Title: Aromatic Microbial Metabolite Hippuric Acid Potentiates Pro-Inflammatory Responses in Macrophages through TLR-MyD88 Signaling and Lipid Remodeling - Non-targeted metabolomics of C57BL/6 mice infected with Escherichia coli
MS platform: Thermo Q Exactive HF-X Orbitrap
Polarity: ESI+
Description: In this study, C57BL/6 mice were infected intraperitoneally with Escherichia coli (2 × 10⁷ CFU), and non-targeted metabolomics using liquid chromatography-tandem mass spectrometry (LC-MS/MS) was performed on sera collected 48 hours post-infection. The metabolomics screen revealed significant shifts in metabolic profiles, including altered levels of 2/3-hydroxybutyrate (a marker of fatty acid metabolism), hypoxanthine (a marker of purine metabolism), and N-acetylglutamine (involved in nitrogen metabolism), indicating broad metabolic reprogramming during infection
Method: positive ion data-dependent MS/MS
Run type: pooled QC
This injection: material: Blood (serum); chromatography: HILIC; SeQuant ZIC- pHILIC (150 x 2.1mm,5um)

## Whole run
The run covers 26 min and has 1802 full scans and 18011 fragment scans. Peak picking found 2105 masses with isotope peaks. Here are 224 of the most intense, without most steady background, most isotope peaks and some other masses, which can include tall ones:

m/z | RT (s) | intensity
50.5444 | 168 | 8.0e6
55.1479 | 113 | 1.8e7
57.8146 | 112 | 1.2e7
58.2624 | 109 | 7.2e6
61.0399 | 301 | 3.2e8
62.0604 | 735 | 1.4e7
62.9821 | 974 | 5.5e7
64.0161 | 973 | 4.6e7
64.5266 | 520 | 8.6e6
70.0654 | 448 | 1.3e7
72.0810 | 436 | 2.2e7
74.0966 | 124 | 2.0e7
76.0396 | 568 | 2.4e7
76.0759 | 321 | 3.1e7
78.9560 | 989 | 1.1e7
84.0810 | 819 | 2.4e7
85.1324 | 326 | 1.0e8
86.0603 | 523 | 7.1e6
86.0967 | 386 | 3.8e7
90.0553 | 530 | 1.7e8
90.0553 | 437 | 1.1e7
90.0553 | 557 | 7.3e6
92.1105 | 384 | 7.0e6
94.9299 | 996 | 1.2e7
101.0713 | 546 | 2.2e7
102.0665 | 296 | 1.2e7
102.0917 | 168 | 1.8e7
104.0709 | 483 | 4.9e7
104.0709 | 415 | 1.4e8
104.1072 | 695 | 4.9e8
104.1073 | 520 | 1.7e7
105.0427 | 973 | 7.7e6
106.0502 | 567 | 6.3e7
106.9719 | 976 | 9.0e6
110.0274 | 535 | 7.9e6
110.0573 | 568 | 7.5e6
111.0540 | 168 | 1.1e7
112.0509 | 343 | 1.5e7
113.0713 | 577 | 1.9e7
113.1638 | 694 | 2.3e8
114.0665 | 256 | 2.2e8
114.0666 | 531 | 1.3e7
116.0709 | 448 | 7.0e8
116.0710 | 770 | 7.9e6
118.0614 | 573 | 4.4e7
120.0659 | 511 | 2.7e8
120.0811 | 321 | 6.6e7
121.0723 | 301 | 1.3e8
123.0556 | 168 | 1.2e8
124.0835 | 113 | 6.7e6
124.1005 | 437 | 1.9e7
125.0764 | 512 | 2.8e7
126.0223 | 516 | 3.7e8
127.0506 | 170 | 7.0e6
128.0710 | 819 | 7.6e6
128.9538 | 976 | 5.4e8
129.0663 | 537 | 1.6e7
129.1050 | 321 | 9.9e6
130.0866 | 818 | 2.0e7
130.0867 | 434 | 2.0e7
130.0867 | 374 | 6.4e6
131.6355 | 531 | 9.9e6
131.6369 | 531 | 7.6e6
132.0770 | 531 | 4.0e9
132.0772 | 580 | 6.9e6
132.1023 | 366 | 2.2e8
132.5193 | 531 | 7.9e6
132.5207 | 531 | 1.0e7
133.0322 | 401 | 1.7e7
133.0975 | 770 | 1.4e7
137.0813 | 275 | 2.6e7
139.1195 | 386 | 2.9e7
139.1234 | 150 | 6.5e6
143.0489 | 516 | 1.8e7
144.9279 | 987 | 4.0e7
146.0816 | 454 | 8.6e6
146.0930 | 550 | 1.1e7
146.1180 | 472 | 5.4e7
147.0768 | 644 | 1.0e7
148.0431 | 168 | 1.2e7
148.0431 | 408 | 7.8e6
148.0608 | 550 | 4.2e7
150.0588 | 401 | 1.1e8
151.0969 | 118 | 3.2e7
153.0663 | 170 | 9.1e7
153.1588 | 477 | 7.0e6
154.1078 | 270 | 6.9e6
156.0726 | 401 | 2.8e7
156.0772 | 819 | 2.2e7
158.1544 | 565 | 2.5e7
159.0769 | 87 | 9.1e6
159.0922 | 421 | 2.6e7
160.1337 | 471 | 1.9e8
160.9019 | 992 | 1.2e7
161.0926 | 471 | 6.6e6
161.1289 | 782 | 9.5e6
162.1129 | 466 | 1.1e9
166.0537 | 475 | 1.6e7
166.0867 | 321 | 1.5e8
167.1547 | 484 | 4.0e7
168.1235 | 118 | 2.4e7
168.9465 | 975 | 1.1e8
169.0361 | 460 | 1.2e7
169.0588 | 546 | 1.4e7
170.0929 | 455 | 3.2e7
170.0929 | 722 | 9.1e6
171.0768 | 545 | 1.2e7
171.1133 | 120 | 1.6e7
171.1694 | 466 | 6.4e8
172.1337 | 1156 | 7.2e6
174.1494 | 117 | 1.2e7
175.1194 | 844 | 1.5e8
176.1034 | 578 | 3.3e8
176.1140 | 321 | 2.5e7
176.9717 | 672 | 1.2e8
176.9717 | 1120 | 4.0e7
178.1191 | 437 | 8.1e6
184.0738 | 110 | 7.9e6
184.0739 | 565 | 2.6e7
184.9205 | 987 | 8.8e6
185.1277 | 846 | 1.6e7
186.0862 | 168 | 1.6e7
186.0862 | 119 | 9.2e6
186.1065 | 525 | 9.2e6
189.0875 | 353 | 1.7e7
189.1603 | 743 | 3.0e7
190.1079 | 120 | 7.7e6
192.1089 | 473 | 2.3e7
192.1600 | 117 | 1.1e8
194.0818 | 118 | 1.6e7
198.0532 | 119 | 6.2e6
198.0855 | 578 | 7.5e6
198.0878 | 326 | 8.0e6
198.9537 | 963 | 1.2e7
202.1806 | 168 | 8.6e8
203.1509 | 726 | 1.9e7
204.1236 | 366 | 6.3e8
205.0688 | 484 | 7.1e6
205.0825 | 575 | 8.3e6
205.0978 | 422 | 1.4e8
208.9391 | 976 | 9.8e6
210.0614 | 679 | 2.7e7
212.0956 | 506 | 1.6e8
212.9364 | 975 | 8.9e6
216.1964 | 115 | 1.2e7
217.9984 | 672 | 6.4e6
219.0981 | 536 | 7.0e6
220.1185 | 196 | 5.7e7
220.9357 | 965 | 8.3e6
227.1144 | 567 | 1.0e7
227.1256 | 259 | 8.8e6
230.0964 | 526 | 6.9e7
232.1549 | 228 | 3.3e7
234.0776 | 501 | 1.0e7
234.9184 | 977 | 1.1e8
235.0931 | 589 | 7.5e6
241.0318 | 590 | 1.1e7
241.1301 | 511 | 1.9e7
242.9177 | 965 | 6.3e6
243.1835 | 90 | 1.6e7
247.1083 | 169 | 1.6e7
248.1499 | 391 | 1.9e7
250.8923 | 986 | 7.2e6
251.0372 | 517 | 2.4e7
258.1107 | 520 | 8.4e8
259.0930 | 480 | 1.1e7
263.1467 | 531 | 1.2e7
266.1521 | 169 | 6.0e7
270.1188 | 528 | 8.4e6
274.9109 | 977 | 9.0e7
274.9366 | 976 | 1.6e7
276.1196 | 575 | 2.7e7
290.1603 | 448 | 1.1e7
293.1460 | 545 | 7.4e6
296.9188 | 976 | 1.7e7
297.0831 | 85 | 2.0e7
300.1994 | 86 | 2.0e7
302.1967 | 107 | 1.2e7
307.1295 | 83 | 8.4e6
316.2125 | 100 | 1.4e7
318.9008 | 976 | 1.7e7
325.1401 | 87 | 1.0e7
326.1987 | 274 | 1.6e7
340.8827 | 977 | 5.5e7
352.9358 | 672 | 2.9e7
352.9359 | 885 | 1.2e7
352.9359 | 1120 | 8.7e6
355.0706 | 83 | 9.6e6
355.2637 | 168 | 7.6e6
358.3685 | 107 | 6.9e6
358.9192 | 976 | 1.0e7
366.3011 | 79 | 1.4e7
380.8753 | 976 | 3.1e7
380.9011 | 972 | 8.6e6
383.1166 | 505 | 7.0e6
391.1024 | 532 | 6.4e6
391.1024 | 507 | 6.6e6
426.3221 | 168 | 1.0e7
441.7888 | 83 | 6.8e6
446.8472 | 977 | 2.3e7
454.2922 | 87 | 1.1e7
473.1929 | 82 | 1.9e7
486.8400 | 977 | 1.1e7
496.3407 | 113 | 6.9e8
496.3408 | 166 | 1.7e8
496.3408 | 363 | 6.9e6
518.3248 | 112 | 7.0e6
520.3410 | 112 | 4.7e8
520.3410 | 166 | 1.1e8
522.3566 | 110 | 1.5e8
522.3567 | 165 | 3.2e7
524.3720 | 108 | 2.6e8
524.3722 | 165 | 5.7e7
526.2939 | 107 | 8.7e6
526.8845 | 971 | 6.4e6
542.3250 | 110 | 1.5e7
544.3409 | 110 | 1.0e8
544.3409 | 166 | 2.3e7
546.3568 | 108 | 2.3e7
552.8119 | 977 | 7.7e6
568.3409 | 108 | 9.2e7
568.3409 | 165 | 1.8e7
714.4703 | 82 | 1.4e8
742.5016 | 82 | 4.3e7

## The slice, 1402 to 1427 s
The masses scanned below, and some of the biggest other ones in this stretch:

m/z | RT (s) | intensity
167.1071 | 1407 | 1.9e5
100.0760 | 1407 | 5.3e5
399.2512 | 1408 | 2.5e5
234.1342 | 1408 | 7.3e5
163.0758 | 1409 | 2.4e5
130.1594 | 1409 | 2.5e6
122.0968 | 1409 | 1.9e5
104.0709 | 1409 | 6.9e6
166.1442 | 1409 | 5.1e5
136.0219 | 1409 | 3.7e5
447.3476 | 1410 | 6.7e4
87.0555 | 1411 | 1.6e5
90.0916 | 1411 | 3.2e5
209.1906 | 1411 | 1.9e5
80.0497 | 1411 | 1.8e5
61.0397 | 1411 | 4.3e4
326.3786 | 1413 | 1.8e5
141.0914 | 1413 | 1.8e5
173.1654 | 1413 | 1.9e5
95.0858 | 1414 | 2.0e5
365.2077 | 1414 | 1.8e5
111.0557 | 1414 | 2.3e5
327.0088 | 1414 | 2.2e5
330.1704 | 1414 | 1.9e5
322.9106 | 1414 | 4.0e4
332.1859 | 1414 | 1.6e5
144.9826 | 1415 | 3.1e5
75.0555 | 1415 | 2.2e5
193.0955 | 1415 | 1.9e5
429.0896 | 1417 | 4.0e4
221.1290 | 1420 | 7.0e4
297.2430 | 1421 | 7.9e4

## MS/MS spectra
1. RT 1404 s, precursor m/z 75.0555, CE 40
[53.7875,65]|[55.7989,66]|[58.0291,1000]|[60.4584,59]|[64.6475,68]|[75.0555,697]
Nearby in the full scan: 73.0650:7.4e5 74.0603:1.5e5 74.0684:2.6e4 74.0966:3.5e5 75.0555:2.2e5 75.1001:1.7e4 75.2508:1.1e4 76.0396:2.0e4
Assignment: C2H7N2O+; most likely C2H6N2O as [M+H]+. No structure assigned. This scan alone may not settle the call.
Peak formulas, by exact mass: 75.0555: precursor; 58.0291: C2H4NO+ (loss of NH3)
Ranked candidates for C2H6N2O [M+H]+: Acethydrazide, CC(=O)NN: 0.14; Glycinamide, NCC(N)=O: 0.05; Methylurea, CNC(N)=O: 0.04; not listed: 0.77

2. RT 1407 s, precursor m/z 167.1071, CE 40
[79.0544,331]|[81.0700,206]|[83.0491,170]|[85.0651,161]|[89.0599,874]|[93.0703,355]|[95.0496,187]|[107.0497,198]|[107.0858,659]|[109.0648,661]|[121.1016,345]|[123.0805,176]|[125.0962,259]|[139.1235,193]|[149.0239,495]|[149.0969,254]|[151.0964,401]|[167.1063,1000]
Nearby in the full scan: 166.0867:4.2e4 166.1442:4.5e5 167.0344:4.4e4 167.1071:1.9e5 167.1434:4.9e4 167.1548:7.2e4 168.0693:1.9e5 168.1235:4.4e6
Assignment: C10H15O2+; most likely C10H14O2 as [M+H]+. No structure assigned. The spectrum may be mixed.
Peak formulas, by exact mass: 167.1063: precursor; 149.0969: C10H13O+ (loss of H2O); 125.0962: C8H13O+ (loss of C2H2O); 123.0805: C8H11O+ (loss of C2H4O); 121.1016: C9H13+ (loss of CH2O2); 109.0648: C7H9O+ (loss of C3H6O); 107.0858: C8H11+ (loss of C2H4O2); 107.0497: C7H7O+ (loss of C3H8O); 95.0496: C6H7O+ (loss of C4H8O); 93.0703: C7H9+ (loss of C3H6O2); 85.0651: C5H9O+ (loss of C5H6O); 83.0491: C5H7O+ (loss of C5H8O); 81.0700: C6H9+ (loss of C4H6O2); 79.0544: C6H7+ (loss of C4H8O2)

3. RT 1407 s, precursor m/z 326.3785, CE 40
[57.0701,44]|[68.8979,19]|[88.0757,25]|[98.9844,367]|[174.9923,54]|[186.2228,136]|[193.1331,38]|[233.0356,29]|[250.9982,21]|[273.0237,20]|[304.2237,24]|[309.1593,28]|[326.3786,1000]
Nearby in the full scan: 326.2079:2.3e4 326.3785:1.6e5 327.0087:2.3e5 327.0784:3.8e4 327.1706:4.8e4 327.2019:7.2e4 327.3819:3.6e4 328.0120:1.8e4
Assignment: The ion is C22H48N+.

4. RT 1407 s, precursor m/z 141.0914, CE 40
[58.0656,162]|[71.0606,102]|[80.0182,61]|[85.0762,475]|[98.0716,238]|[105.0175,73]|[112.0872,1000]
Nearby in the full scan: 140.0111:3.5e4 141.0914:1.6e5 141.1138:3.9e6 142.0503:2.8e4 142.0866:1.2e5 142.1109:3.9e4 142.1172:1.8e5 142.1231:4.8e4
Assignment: C8H13O2+; most likely C8H12O2 as [M+H]+. No structure assigned. The spectrum may be mixed.

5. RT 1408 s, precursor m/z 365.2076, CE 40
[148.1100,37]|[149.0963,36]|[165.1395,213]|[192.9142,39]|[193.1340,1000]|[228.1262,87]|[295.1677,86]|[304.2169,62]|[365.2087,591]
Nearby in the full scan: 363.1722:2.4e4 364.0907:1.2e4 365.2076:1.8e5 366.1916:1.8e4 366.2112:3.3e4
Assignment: Formula candidates: C19H29N2O5+ 0.70. Assuming C19H29N2O5+: assigned ions: 193.1340 C11H17N2O+, 165.1395 C10H17N2+. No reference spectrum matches.

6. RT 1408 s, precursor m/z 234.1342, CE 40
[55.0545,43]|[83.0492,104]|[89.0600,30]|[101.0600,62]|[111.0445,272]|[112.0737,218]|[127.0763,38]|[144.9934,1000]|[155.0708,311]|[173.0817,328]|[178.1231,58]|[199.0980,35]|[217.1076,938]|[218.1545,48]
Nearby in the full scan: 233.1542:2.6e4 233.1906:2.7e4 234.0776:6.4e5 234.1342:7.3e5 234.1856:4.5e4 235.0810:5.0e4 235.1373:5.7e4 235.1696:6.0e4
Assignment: The ion is C10H20NO5+.
Peak formulas, by exact mass: 217.1076: C10H17O5+ (loss of NH3); 173.0817: C8H13O4+ (loss of C2H7NO); 155.0708: C8H11O3+; 111.0445: C6H7O2+; 101.0600: C5H9O2+; 83.0492: C5H7O+; 55.0545: C4H7+

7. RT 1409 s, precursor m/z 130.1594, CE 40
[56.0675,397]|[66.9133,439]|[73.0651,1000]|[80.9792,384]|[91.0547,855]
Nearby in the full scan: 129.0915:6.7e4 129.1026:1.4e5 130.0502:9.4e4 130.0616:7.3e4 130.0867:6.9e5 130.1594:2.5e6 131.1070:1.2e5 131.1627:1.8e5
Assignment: The ion is C8H20N+. Much of the strong signal is not assigned to this ion.

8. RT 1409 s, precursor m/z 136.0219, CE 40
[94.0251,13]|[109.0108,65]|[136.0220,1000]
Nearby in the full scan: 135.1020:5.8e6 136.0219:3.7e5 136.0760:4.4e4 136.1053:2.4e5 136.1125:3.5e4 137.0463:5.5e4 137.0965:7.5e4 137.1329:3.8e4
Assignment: The ion is C7H6NS+. This scan alone may not settle the call. The spectrum may be mixed.
Peak formulas, by exact mass: 136.0220: precursor; 109.0108: C6H5S+ (loss of HCN)

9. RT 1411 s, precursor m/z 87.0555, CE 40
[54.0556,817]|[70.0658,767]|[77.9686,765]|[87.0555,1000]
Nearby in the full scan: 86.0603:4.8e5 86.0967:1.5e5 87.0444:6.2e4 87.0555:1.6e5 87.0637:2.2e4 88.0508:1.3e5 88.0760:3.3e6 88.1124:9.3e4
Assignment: Tentative composition C3H7N2O+.

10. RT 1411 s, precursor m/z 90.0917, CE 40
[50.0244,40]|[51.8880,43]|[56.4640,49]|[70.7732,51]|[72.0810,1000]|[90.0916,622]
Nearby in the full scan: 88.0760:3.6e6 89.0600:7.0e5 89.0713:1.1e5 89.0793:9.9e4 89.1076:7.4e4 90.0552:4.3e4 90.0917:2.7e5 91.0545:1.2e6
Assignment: [M+H]+ of C4H11NO, probably Dimethylethanolamine, CN(C)CCO. This scan alone may not settle the call.
Peak formulas, by exact mass: 90.0916: precursor; 72.0810: C4H10N+ (loss of H2O)
Ranked candidates for C4H11NO [M+H]+: Dimethylethanolamine, CN(C)CCO: 0.72; not listed: 0.28

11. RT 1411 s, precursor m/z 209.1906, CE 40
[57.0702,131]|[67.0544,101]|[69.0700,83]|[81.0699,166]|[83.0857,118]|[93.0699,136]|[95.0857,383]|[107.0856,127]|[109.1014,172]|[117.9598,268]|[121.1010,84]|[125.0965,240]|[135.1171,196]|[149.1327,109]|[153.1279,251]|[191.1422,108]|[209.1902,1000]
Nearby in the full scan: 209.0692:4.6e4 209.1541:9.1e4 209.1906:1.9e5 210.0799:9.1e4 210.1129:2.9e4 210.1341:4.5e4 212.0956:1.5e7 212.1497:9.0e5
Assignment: The ion is C14H25O+. The spectrum may be mixed.
Peak formulas, by exact mass: 209.1902: precursor; 153.1279: C10H17O+ (loss of C4H8); 149.1327: C11H17+ (loss of C3H8O); 135.1171: C10H15+ (loss of C4H10O); 125.0965: C8H13O+ (loss of C6H12); 121.1010: C9H13+ (loss of C5H12O); 109.1014: C8H13+; 107.0856: C8H11+; 95.0857: C7H11+; 93.0699: C7H9+; 83.0857: C6H11+; 81.0699: C6H9+; 69.0700: C5H9+; 67.0544: C5H7+; 57.0702: C4H9+

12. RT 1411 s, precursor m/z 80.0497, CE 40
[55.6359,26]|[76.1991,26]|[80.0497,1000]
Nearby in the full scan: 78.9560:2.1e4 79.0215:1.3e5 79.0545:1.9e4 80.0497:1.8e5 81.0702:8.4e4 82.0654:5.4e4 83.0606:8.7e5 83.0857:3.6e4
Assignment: Tentative composition C5H6N+. Possibly formed in the source.

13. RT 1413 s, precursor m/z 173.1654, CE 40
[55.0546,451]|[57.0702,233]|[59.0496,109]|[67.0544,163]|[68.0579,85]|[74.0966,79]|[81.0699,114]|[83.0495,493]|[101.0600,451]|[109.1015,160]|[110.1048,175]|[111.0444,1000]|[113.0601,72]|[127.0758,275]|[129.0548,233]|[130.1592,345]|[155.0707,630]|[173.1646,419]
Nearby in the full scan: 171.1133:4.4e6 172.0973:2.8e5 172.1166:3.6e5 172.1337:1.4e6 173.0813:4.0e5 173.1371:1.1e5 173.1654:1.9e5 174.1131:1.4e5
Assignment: C9H21N2O+; most likely C9H20N2O as [M+H]+. No structure assigned. The spectrum may be mixed.

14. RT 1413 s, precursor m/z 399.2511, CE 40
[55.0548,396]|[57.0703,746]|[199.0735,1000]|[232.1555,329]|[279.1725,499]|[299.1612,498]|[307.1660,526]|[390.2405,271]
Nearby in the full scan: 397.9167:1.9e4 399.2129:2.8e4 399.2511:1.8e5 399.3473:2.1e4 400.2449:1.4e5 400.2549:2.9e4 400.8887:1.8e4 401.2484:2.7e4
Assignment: Tentatively Tri(butoxyethyl)phosphate, CCCCOCCOP(=O)(OCCOCCCC)OCCOCCCC (C18H39O7P, [M+H]+). This scan alone may not settle the call.
Peak formulas, by exact mass: 279.1725: C13H28O4P+; 199.0735: C6H16O5P+; 57.0703: C4H9+; 55.0548: C4H7+
Ranked candidates for C18H39O7P [M+H]+: Tri(butoxyethyl)phosphate, CCCCOCCOP(=O)(OCCOCCCC)OCCOCCCC: 0.60; tris(1-propoxypropyl) phosphate, CCCOC(CC)OP(=O)(OC(CC)OCCC)OC(CC)OCCC: 0.04; tris[2-(2-methylpropoxy)ethyl] phosphate, CC(C)COCCOP(=O)(OCCOCC(C)C)OCCOCC(C)C: 0.03; not listed: 0.33

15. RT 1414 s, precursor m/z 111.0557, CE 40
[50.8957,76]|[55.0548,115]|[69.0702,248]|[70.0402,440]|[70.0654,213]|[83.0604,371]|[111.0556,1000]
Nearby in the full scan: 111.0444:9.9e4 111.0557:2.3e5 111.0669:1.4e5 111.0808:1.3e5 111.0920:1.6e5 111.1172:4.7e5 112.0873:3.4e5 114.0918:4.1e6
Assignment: C5H7N2O+; most likely C5H6N2O as [M+H]+. No structure assigned. The spectrum may be mixed.

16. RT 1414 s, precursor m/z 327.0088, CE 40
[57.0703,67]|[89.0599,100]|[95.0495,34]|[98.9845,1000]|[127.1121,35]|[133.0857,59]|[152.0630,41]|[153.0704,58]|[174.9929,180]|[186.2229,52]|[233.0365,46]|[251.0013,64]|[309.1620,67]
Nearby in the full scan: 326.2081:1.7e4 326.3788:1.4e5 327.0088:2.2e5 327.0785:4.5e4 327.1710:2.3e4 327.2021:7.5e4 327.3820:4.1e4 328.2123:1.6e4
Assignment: Tentative composition C9H19Cl3O4P+.
Peak formulas, by exact mass: 57.0703: C4H9+

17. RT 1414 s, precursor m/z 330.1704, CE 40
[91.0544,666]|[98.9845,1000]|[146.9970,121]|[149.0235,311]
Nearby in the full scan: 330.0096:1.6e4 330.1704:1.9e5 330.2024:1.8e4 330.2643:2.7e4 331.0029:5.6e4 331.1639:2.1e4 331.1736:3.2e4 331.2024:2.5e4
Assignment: Tentative composition C19H24NO4+. Much of the strong signal is not assigned to this ion.

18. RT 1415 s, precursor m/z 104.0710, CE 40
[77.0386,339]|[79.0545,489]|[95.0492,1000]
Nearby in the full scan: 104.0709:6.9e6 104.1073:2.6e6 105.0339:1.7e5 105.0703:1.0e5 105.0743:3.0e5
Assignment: Tentative composition C4H10NO2+. Much of the strong signal is not assigned to this ion.

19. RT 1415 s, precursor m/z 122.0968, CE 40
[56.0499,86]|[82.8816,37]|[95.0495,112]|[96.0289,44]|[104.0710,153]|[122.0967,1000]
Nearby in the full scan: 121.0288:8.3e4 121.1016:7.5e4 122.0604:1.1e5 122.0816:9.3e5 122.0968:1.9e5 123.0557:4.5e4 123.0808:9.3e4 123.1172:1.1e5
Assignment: Tentative composition C8H12N+. The spectrum may be mixed.

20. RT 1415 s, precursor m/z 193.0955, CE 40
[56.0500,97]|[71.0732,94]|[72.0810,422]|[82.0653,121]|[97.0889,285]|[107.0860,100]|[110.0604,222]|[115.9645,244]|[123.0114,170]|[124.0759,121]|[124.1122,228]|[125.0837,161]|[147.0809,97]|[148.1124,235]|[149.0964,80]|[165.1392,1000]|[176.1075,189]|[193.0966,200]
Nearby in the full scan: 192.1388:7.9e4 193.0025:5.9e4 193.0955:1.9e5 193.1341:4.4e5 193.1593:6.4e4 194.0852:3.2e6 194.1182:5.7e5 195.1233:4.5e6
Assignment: The ion is C8H14N2NaO2+. This ion alone may not settle the call. The spectrum may be mixed.

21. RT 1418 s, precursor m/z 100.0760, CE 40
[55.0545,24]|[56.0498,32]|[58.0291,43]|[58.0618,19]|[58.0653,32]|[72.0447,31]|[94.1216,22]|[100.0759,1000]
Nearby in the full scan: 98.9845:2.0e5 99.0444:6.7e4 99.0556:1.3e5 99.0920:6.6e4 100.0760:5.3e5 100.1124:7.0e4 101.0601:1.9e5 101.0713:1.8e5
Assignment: The ion is C5H10NO+.
Peak formulas, by exact mass: 100.0759: precursor; 72.0447: C3H6NO+ (loss of C2H4); 58.0653: C3H8N+ (loss of C2H2O); 58.0291: C2H4NO+ (loss of C3H6); 56.0498: C3H6N+ (loss of C2H4O); 55.0545: C4H7+ (loss of CH3NO)

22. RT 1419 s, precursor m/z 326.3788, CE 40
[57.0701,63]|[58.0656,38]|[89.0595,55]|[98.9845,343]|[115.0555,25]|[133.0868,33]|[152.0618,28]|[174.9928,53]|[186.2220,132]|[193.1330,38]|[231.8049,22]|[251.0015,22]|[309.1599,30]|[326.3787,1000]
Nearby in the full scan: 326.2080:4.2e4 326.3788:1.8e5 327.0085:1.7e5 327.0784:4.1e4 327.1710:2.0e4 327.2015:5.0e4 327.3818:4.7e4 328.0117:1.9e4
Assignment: The ion is C22H48N+.

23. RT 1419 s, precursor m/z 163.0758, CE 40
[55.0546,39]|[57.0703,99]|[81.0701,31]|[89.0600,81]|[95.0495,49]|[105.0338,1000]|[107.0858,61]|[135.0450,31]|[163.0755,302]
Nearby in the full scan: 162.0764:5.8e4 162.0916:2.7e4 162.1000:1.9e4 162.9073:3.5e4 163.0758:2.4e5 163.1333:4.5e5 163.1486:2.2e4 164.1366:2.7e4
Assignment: The ion is C10H11O2+.
Peak formulas, by exact mass: 163.0755: precursor; 107.0858: C8H11+ (loss of C2O2); 105.0338: C7H5O+ (loss of C3H6O); 95.0495: C6H7O+ (loss of C4H4O)
Ranked candidates for C10H10O2 [M+H]+: Allyl benzoate, C=CCOC(=O)c1ccccc1: 0.20; Benzoylacetone, CC(=O)CC(=O)c1ccccc1: 0.10; cyclopropyl benzoate, O=C(OC1CC1)c1ccccc1: 0.06; not listed: 0.64

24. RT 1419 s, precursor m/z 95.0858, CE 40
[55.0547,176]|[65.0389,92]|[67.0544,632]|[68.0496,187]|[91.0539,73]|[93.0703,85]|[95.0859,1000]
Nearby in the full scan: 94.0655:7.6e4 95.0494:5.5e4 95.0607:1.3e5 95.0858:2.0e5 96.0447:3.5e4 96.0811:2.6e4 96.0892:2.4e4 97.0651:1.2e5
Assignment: The ion is C7H11+.
Peak formulas, by exact mass: 95.0859: precursor; 67.0544: C5H7+ (loss of C2H4); 65.0389: C5H5+ (loss of C2H6); 55.0547: C4H7+ (loss of C3H4)

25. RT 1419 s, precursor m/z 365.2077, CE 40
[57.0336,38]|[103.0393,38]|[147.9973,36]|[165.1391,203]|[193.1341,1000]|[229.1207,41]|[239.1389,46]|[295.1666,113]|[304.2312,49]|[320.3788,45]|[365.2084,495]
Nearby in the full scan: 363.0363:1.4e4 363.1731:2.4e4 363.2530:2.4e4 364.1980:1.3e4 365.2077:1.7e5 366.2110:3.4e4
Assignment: Formula C19H28N2O5 ([M+H]+), rings plus double bonds: 7. No structure assigned.
Peak formulas, by exact mass: 365.2084: precursor; 295.1666: C15H23N2O4+ (loss of C4H6O); 239.1389: C12H19N2O3+; 193.1341: C11H17N2O+; 165.1391: C10H17N2+

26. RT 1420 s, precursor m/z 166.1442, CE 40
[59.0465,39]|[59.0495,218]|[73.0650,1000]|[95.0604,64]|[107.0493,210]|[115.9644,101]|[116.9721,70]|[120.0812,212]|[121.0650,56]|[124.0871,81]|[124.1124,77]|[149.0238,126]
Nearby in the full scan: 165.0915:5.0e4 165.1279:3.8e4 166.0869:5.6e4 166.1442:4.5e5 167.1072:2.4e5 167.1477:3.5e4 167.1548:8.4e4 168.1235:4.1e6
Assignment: C7H20NO3+; most likely C7H16O3 as [M+NH4]+. No structure assigned.
Peak formulas, by exact mass: 73.0650: C4H9O+; 59.0495: C3H7O+
Ranked candidates for C7H16O3 [M+NH4]+: 1-(1-methoxypropan-2-yloxy)propan-2-ol, COCC(C)OCC(C)O: 0.13; 1-(2-methoxypropoxy)propan-2-ol, COC(C)COCC(C)O: 0.04; 2-(1-methoxypropan-2-yloxy)propan-1-ol, COCC(C)OC(C)CO: 0.04; 1-ethoxy-2-(2-methoxyethoxy)ethane, CCOCCOCCOC: 0.03; not listed: 0.76

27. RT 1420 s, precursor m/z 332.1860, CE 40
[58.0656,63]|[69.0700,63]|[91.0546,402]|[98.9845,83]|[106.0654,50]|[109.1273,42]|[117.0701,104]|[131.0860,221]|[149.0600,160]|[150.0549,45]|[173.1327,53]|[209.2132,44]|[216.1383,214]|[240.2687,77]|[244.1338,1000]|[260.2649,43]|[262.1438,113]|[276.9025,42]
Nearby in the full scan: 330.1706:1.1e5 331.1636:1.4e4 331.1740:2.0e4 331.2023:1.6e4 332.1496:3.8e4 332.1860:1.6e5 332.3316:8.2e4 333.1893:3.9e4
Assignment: The ion is C19H26NO4+.
Peak formulas, by exact mass: 262.1438: C15H20NO3+ (loss of C4H6O); 244.1338: C15H18NO2+ (loss of C4H8O2); 216.1383: C14H18NO+; 173.1327: C13H17+; 150.0549: C8H8NO2+; 149.0600: C9H9O2+; 131.0860: C10H11+; 117.0701: C9H9+; 106.0654: C7H8N+; 91.0546: C7H7+; 69.0700: C5H9+; 58.0656: C3H8N+

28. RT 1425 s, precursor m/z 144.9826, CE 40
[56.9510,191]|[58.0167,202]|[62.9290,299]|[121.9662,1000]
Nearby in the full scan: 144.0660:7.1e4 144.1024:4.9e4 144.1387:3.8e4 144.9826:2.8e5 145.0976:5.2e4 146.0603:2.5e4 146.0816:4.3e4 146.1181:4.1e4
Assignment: Reads as inorganic or metal-containing ion.

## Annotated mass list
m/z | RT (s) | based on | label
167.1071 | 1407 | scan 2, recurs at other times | probably C10H14O2 [M+H]+ (the spectrum may be mixed) (perhaps background, or a peak's tail)
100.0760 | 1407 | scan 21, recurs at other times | C5H10NO+ (perhaps background, or a peak's tail)
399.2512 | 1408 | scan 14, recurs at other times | tentatively Tri(butoxyethyl)phosphate, C18H39O7P [M+H]+, usually a lab contaminant (perhaps background, or a peak's tail)
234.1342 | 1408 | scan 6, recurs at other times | C10H20NO5+ (perhaps background, or a peak's tail)
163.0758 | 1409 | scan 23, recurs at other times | C10H11O2+ (perhaps background, or a peak's tail)
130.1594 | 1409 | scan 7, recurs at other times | probably C8H20N+ (the spectrum may be mixed) (perhaps background, or a peak's tail)
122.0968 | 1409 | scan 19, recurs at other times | tentatively C8H12N+ (the spectrum may be mixed) (perhaps background, or a peak's tail)
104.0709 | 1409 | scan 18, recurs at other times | tentatively C4H10NO2+ (the spectrum may be mixed) (perhaps background, or a peak's tail)
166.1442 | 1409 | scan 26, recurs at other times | probably C7H16O3 [M+NH4]+ (perhaps background, or a peak's tail)
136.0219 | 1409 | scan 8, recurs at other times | probably C7H6NS+ (the spectrum may be mixed) (perhaps background, or a peak's tail)
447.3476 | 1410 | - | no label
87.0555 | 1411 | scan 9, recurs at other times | tentatively C3H7N2O+ (perhaps background, or a peak's tail)
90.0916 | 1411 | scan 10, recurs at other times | likely Dimethylethanolamine, C4H11NO [M+H]+ (perhaps background, or a peak's tail)
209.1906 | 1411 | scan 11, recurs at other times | C14H25O+ (the spectrum may be mixed) (perhaps background, or a peak's tail)
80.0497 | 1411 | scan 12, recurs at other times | tentatively C5H6N+ (perhaps background, or a peak's tail)
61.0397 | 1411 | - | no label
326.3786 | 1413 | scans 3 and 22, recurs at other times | probably C22H48N+ (perhaps background, or a peak's tail)
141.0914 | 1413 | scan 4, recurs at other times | probably C8H12O2 [M+H]+ (the spectrum may be mixed) (perhaps background, or a peak's tail)
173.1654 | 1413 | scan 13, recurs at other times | probably C9H20N2O [M+H]+ (the spectrum may be mixed) (perhaps background, or a peak's tail)
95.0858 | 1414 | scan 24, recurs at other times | C7H11+ (perhaps background, or a peak's tail)
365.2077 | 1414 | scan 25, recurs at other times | probably C19H28N2O5 [M+H]+ (perhaps background, or a peak's tail)
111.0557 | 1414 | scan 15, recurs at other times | probably C5H6N2O [M+H]+ (the spectrum may be mixed) (perhaps background, or a peak's tail)
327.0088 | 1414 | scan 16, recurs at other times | tentatively C9H19Cl3O4P+ (perhaps background, or a peak's tail)
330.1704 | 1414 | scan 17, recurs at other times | tentatively C19H24NO4+ (the spectrum may be mixed) (perhaps background, or a peak's tail)
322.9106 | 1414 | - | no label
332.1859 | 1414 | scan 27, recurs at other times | C19H26NO4+ (perhaps background, or a peak's tail)
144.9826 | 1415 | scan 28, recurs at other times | probably an inorganic or metal-containing ion (perhaps background, or a peak's tail)
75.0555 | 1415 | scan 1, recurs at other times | probably C2H6N2O [M+H]+ (perhaps background, or a peak's tail)
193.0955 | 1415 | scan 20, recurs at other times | probably C8H14N2NaO2+ (the spectrum may be mixed) (perhaps background, or a peak's tail)
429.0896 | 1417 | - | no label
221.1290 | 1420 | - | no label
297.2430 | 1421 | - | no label